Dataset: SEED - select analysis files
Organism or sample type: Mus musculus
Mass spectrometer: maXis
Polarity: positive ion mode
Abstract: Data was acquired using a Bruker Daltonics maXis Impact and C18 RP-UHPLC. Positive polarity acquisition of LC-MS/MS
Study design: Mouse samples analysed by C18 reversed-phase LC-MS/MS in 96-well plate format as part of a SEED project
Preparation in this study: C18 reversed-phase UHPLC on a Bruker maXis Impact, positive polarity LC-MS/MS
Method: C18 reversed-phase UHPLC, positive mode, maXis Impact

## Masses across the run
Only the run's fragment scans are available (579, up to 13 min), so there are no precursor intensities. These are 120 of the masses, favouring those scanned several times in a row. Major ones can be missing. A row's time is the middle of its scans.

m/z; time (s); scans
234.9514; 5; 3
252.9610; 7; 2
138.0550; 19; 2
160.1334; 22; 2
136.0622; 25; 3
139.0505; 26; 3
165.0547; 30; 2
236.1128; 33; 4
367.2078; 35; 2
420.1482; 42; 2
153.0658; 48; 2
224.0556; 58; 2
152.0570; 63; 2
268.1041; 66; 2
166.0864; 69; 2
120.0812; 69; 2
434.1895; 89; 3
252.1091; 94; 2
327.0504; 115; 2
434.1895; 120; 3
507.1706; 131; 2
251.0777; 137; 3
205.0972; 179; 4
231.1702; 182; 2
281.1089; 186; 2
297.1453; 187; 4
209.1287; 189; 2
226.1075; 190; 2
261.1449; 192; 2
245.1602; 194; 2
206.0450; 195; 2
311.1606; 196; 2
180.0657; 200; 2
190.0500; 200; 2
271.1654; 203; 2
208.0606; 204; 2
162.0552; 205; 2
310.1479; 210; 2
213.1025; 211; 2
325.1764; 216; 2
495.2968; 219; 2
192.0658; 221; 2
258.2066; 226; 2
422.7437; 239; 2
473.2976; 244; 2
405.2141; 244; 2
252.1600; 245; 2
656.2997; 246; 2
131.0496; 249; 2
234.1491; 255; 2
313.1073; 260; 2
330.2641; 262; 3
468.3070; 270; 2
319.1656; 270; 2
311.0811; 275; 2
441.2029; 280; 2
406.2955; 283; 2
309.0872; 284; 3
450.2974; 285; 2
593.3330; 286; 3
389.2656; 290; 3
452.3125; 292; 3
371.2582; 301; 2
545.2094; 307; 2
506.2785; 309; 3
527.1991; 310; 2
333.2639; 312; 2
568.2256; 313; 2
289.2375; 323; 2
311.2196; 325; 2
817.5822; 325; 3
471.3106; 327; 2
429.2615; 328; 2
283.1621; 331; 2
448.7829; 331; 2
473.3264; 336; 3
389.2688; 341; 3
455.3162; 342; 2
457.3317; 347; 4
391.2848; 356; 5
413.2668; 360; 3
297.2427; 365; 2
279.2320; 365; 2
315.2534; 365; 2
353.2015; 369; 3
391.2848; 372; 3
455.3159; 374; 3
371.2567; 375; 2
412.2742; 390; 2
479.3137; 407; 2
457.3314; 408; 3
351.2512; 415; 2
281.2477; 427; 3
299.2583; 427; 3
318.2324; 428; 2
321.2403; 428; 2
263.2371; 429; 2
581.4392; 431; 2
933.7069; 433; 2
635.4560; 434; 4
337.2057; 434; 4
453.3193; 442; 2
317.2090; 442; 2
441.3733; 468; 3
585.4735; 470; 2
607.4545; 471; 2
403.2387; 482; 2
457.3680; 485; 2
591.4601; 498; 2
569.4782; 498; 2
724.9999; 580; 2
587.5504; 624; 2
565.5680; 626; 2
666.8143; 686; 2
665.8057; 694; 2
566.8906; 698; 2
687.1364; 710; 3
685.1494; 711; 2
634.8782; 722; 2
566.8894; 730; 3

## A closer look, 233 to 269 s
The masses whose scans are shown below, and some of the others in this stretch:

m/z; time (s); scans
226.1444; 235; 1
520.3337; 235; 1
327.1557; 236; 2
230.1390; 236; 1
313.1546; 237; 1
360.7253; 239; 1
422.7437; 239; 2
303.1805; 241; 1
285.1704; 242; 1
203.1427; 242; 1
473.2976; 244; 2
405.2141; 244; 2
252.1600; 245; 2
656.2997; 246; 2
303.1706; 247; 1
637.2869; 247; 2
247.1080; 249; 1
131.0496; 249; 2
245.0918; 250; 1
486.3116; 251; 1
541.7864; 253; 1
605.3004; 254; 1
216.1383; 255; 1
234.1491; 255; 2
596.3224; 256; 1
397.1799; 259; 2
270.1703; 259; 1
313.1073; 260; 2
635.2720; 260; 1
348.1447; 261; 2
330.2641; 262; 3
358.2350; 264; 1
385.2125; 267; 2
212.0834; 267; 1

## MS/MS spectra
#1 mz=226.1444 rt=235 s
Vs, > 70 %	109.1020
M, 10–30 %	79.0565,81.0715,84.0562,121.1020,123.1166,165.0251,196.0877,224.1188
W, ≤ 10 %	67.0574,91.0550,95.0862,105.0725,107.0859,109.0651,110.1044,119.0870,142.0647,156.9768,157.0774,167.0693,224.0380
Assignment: Best ion formula, uncertain: C12H20NO3+. Estimated probability 0.56.
Assigned peaks: 142.0647 C10H8N+; 123.1166 C9H15+ loss of C3H5NO3; 121.1020 C9H13+ loss of C3H7NO3; 109.1020 C8H13+ loss of C4H7NO3; 109.0651 C7H9O+ loss of C5H11NO2; 107.0859 C8H11+ loss of C4H9NO3; 95.0862 C7H11+ loss of C5H9NO3; 91.0550 C7H7+ loss of C5H13NO3

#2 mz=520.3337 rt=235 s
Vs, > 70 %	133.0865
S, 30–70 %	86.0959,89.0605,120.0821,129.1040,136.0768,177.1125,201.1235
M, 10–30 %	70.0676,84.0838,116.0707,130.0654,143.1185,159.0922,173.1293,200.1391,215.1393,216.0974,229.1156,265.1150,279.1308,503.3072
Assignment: Best ion formula, uncertain: C22H50NO12+. The call may need more than this one scan.

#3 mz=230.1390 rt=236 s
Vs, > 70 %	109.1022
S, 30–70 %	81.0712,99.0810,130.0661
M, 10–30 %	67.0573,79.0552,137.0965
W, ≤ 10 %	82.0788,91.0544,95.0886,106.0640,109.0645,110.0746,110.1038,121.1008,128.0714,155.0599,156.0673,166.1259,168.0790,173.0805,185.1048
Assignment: Best ion formula, uncertain: C11H20NO4+. The call may need more than this one scan. Estimated probability 0.84.
Assigned peaks: 173.0805 C8H13O4+ loss of C3H7N; 137.0965 C9H13O+ loss of C2H7NO3; 130.0661 C9H8N+; 128.0714 C6H10NO2+ loss of C5H10O2; 121.1008 C9H13+ loss of C2H7NO4; 109.1022 C8H13+ loss of C3H7NO4; 109.0645 C7H9O+ loss of C4H11NO3; 99.0810 C6H11O+ loss of C5H9NO3; 91.0544 C7H7+; 79.0552 C6H7+ loss of C5H13NO4

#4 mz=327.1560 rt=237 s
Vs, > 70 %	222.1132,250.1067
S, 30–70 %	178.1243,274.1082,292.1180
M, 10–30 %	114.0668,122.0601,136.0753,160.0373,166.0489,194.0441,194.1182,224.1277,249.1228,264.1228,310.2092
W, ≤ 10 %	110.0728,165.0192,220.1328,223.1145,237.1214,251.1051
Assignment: Best ion formula, uncertain: C15H23N2O6+. Estimated probability 0.52.
Assigned peaks: 292.1180 C15H18NO5+ loss of H2O + NH3; 274.1082 C15H16NO4+ loss of 2 H2O + NH3; 264.1228 C14H18NO4+ loss of CH5NO2; 224.1277 C12H18NO3+ loss of C3H5NO3; 222.1132 C12H16NO3+ loss of C3H7NO3; 220.1328 C13H18NO2+ loss of C2H5NO4; 194.1182 C11H16NO2+ loss of C4H7NO4; 165.0192 C8H5O4+ loss of C7H18N2O2; 136.0753 C8H10NO+ loss of C7H13NO5; 122.0601 C7H8NO+

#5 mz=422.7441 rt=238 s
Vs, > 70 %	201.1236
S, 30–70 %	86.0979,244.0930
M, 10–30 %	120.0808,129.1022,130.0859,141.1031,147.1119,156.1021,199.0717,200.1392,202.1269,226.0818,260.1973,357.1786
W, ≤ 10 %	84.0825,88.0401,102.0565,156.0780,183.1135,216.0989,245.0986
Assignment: Small ions: 156.1021 C8H14NO2+, 129.1022 C6H13N2O+, 120.0808 C8H10N+.

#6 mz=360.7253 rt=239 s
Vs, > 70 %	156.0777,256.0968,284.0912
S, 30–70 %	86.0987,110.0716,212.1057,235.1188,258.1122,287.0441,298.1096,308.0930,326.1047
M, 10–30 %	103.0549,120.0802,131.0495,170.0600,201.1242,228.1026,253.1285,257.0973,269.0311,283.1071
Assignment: Small ions: 110.0716 C5H8N3+, 103.0549 C8H7+.

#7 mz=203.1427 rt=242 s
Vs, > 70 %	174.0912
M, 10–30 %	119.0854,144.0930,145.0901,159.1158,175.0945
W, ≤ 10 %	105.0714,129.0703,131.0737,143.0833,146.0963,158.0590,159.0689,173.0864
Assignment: Ion formula C14H19O+; adduct and structure open. A better scan would help confirm this. Much of the strong signal is not assigned to this ion.

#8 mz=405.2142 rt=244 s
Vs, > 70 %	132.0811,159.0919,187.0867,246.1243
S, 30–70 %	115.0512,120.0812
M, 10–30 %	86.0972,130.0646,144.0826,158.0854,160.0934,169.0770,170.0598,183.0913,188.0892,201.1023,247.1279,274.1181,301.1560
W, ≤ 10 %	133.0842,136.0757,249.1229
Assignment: Tentatively CCC(C)C(NC(=O)C(Cc1c[nH]c2ccccc12)NC(=O)C(N)CO)C(=O)O or a related isomer (C20H28N4O5, [M+H]+). Estimated probability 0.52. Likely class: Carboxylic acids and derivatives.
Assigned peaks: 301.1560 C17H21N2O3+ loss of C3H8N2O2; 249.1229 C13H17N2O3+ loss of C7H12N2O2; 246.1243 C13H16N3O2+ loss of C7H13NO3; 201.1023 C12H13N2O+; 187.0867 C11H11N2O+; 183.0913 C12H11N2+; 170.0598 C11H8NO+; 169.0770 C11H9N2+; 159.0919 C10H11N2+; 136.0757 C8H10NO+; 132.0811 C9H10N+; 130.0646 C9H8N+; 120.0812 C8H10N+; 115.0512 C4H7N2O2+; 86.0972 C5H12N+
Structure candidates for C20H28N4O5 [M+H]+, most likely first: CCC(C)C(NC(=O)C(Cc1c[nH]c2ccccc12)NC(=O)C(N)CO)C(=O)O (0.18); CC(C)CC(NC(=O)C(Cc1c[nH]c2ccccc12)NC(=O)C(N)CO)C(=O)O (0.10); none of these (0.72)

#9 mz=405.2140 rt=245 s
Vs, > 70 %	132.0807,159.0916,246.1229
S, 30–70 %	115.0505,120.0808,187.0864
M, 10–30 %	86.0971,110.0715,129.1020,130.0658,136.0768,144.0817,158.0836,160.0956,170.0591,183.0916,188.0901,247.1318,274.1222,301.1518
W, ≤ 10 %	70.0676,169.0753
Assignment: Ion formula C20H29N4O5+; adduct and structure open. Estimated probability 0.99. Likely class: Carboxylic acids and derivatives.
Assigned peaks: 301.1518 C12H21N4O5+ loss of C8H8; 247.1318 C13H17N3O2+•; 187.0864 C11H11N2O+; 183.0916 C12H11N2+; 170.0591 C9H6N4+•; 159.0916 C10H11N2+; 158.0836 C10H10N2+•; 144.0817 C10H10N+; 136.0768 C8H10NO+; 132.0807 C9H10N+; 130.0658 C9H8N+; 129.1020 C6H13N2O+; 120.0808 C8H10N+; 115.0505 C4H7N2O2+; 110.0715 C5H8N3+; 86.0971 C5H12N+

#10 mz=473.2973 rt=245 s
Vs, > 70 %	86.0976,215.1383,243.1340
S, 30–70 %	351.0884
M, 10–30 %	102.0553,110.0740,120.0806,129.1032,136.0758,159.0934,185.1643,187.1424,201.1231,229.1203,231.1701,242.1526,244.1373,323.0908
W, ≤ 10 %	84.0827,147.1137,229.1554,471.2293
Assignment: Best ion formula, uncertain: C22H41N4O7+. A better scan would help confirm this.

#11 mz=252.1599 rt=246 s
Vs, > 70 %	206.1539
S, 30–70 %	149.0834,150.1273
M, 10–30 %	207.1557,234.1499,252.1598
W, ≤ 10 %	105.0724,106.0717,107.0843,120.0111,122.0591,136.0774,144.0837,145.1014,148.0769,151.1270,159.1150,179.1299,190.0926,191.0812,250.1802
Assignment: Best ion formula, uncertain: C14H22NO3+. This ion alone may not settle the call. Estimated probability 0.60.
Assigned peaks: 252.1598 C14H22NO3+ (precursor); 234.1499 C14H20NO2+ loss of H2O; 206.1539 C13H20NO+ loss of CH2O2; 150.1273 C10H16N+ loss of C4H6O3; 149.0834 C9H11NO+•; 148.0769 C9H10NO+ loss of C5H12O2; 145.1014 C11H13+ loss of C3H9NO3

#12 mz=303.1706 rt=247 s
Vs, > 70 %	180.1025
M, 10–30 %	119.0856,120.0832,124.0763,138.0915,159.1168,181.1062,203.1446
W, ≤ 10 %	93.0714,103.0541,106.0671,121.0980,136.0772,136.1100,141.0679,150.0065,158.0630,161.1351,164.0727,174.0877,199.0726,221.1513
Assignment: Ion C17H23N2O3+, likely [M+H]+ of C17H22N2O3; structure open. Estimated probability 0.73.
Assigned peaks: 180.1025 C10H14NO2+ loss of C7H9NO; 159.1168 C12H15+ loss of C5H8N2O3; 138.0915 C8H12NO+ loss of C9H11NO2; 124.0763 C7H10NO+ loss of C10H13NO2; 121.0980 C4H13N2O2+ loss of C13H10O; 119.0856 C9H11+ loss of C8H12N2O3; 103.0541 C8H7+

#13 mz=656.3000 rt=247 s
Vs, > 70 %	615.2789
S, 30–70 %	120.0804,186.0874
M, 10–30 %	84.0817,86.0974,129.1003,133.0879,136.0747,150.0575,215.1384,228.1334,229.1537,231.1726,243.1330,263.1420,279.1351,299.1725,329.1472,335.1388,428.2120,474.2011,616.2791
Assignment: Small ions: 120.0804 C8H10N+.

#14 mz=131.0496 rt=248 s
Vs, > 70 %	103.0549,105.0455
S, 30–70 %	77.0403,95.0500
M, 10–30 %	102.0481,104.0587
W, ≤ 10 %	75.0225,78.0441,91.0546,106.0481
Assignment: Best ion formula, uncertain: C9H7O+. Possibly formed in the source.

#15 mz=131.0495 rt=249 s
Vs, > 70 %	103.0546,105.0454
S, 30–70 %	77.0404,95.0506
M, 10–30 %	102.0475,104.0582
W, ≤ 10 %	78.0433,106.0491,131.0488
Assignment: Best ion formula, uncertain: C9H7O+. Possibly formed in the source. Much of the strong signal is not assigned to this ion.

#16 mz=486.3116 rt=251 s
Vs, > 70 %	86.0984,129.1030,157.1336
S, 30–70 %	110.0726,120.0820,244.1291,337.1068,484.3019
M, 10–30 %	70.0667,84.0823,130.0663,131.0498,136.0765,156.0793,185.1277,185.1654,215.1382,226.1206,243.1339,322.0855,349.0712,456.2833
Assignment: Small ions: 157.1336 C8H17N2O+, 136.0765 C8H10NO+, 129.1030 C6H13N2O+.

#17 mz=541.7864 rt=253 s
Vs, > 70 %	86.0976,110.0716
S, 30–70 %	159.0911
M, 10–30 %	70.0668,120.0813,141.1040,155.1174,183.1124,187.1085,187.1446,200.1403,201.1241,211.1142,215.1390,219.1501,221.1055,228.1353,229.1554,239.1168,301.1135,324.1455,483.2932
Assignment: Small ions: 120.0813 C8H10N+, 110.0716 C5H8N3+.

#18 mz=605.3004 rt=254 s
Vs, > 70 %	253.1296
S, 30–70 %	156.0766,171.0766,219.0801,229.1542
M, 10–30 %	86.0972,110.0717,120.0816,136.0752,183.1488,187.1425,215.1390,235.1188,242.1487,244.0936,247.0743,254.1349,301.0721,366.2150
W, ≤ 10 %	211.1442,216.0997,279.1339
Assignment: Small ions: 171.0766 C7H11N2O3+, 156.0766 C6H10N3O2+, 120.0816 C8H10N+, 110.0717 C5H8N3+.

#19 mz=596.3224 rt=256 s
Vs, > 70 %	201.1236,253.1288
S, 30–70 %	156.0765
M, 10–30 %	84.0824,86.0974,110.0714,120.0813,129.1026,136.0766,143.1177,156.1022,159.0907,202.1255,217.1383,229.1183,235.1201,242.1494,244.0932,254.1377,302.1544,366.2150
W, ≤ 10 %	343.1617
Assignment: Small ions: 156.1022 C8H14NO2+, 129.1026 C6H13N2O+, 120.0813 C8H10N+, 110.0714 C5H8N3+.

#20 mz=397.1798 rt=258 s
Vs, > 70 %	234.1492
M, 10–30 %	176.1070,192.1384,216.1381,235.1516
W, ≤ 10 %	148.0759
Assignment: Best ion formula, uncertain: C19H29N2O5S+. Estimated probability 0.81. Likely class: Carboxylic acids and derivatives.
Assigned peaks: 234.1492 C14H20NO2+ loss of C5H9NO3S; 216.1381 C14H18NO+ loss of C5H11NO4S; 192.1384 C12H18NO+; 176.1070 C11H14NO+; 148.0759 C9H10NO+

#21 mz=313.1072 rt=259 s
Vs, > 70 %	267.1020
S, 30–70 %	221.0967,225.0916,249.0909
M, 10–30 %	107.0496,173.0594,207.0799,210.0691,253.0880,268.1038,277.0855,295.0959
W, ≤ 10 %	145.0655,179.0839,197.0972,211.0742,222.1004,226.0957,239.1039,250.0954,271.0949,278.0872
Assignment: Ion C18H17O5+, likely [M+H]+ of C18H16O5; structure open. Estimated probability 0.89.
Assigned peaks: 277.0855 C18H13O3+ loss of 2 H2O; 267.1020 C17H15O3+ loss of CH2O2; 249.0909 C17H13O2+ loss of CH2O2 + H2O; 225.0916 C15H13O2+ loss of C3H4O3; 221.0967 C16H13O+ loss of C2H4O4; 207.0799 C15H11O+ loss of C3H6O4; 197.0972 C14H13O+ loss of C4H4O4; 173.0594 C11H9O2+ loss of C7H8O3; 145.0655 C10H9O+ loss of C8H8O4; 107.0496 C7H7O+

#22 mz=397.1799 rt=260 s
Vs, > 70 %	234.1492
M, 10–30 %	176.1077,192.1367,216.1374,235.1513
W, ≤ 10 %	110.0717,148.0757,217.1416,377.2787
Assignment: Best ion formula, uncertain: C19H29N2O5S+. Estimated probability 0.56.
Assigned peaks: 234.1492 C14H20NO2+ loss of C5H9NO3S; 176.1077 C11H14NO+; 148.0757 C9H10NO+

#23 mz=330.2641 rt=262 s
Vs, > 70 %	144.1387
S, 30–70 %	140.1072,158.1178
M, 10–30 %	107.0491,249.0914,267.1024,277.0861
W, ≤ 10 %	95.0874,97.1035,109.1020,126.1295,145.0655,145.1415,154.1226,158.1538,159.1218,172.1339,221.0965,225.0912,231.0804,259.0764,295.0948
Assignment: Ion C18H36NO4+, likely [M+H]+ of C18H35NO4; structure open. Estimated probability 0.77.
Assigned peaks: 172.1339 C9H18NO2+ loss of C9H18O2; 158.1538 C9H20NO+ loss of C9H16O3; 158.1178 C8H16NO2+ loss of C10H20O2; 154.1226 C9H16NO+ loss of C9H20O3; 145.0655 C10H9O+; 144.1387 C8H18NO+ loss of C10H18O3; 140.1072 C8H14NO+ loss of C10H22O3; 109.1020 C8H13+; 107.0491 C7H7O+

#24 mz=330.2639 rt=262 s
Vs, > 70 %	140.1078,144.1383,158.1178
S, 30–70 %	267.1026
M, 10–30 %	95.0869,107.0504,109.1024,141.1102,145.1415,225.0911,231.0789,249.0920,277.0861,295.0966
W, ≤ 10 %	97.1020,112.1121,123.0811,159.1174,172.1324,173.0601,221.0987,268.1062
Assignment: Ion C18H36NO4+, likely [M+H]+ of C18H35NO4; structure open. Estimated probability 0.77.
Assigned peaks: 159.1174 C12H15+; 158.1178 C8H16NO2+ loss of C10H20O2; 144.1383 C8H18NO+ loss of C10H18O3; 140.1078 C8H14NO+ loss of C10H22O3; 123.0811 C8H11O+; 112.1121 C7H14N+; 109.1024 C8H13+; 97.1020 C7H13+

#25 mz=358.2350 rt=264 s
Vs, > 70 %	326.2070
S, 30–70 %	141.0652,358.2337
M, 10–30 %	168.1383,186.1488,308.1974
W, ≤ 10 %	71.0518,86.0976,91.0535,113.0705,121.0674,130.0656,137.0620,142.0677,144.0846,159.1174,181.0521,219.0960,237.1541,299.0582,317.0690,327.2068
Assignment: Small ions: 168.1383 C10H18NO+, 159.1174 C12H15+, 130.0656 C9H8N+.

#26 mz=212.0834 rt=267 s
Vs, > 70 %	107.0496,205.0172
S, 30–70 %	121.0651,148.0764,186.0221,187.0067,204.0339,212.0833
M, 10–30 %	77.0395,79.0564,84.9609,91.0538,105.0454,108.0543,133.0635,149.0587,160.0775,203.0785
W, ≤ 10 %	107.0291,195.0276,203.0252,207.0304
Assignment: Small ions: 121.0651 C8H9O+, 107.0496 C7H7O+, 105.0454 C6H5N2+, 91.0538 C7H7+.

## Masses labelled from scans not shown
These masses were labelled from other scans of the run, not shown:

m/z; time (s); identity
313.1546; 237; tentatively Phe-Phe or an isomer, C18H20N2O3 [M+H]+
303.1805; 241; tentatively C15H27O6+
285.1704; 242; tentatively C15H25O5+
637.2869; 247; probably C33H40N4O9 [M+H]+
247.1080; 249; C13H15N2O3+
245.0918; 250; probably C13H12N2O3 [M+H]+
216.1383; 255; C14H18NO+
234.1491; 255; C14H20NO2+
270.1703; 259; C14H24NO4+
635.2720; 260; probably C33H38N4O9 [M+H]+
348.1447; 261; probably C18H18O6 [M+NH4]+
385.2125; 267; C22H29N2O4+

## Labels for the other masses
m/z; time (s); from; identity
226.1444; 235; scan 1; tentatively C12H20NO3+
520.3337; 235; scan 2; tentatively C22H50NO12+
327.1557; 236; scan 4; tentatively C15H23N2O6+
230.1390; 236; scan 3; tentatively C11H20NO4+
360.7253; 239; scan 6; unknown
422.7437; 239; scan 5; unknown
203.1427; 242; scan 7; probably C14H19O+ (the spectrum may be mixed)
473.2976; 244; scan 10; tentatively C22H41N4O7+
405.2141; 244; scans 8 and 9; tentatively CCC(C)C(NC(=O)C(Cc1c[nH]c2ccccc12)NC(=O)C(N)CO)C(=O)O or an isomer, C20H28N4O5 [M+H]+
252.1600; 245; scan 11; tentatively C14H22NO3+
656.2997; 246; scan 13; unknown
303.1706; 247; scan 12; probably C17H22N2O3 [M+H]+
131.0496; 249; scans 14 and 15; tentatively C9H7O+
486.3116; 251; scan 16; unknown
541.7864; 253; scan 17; unknown
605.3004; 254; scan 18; unknown
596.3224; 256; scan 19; unknown
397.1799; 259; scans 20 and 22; tentatively C19H29N2O5S+
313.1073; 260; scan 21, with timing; probably [M+H-H2O]+ of the molecule that gives 348.1447 (C18H18O6)
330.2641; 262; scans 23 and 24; probably C18H35NO4 [M+H]+
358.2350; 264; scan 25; unknown
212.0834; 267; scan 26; unknown

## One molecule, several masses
- At 261 s, 2 masses probably come from one molecule, C18H18O6: 348.1447 [M+NH4]+ and 313.1073 [M+H-H2O]+.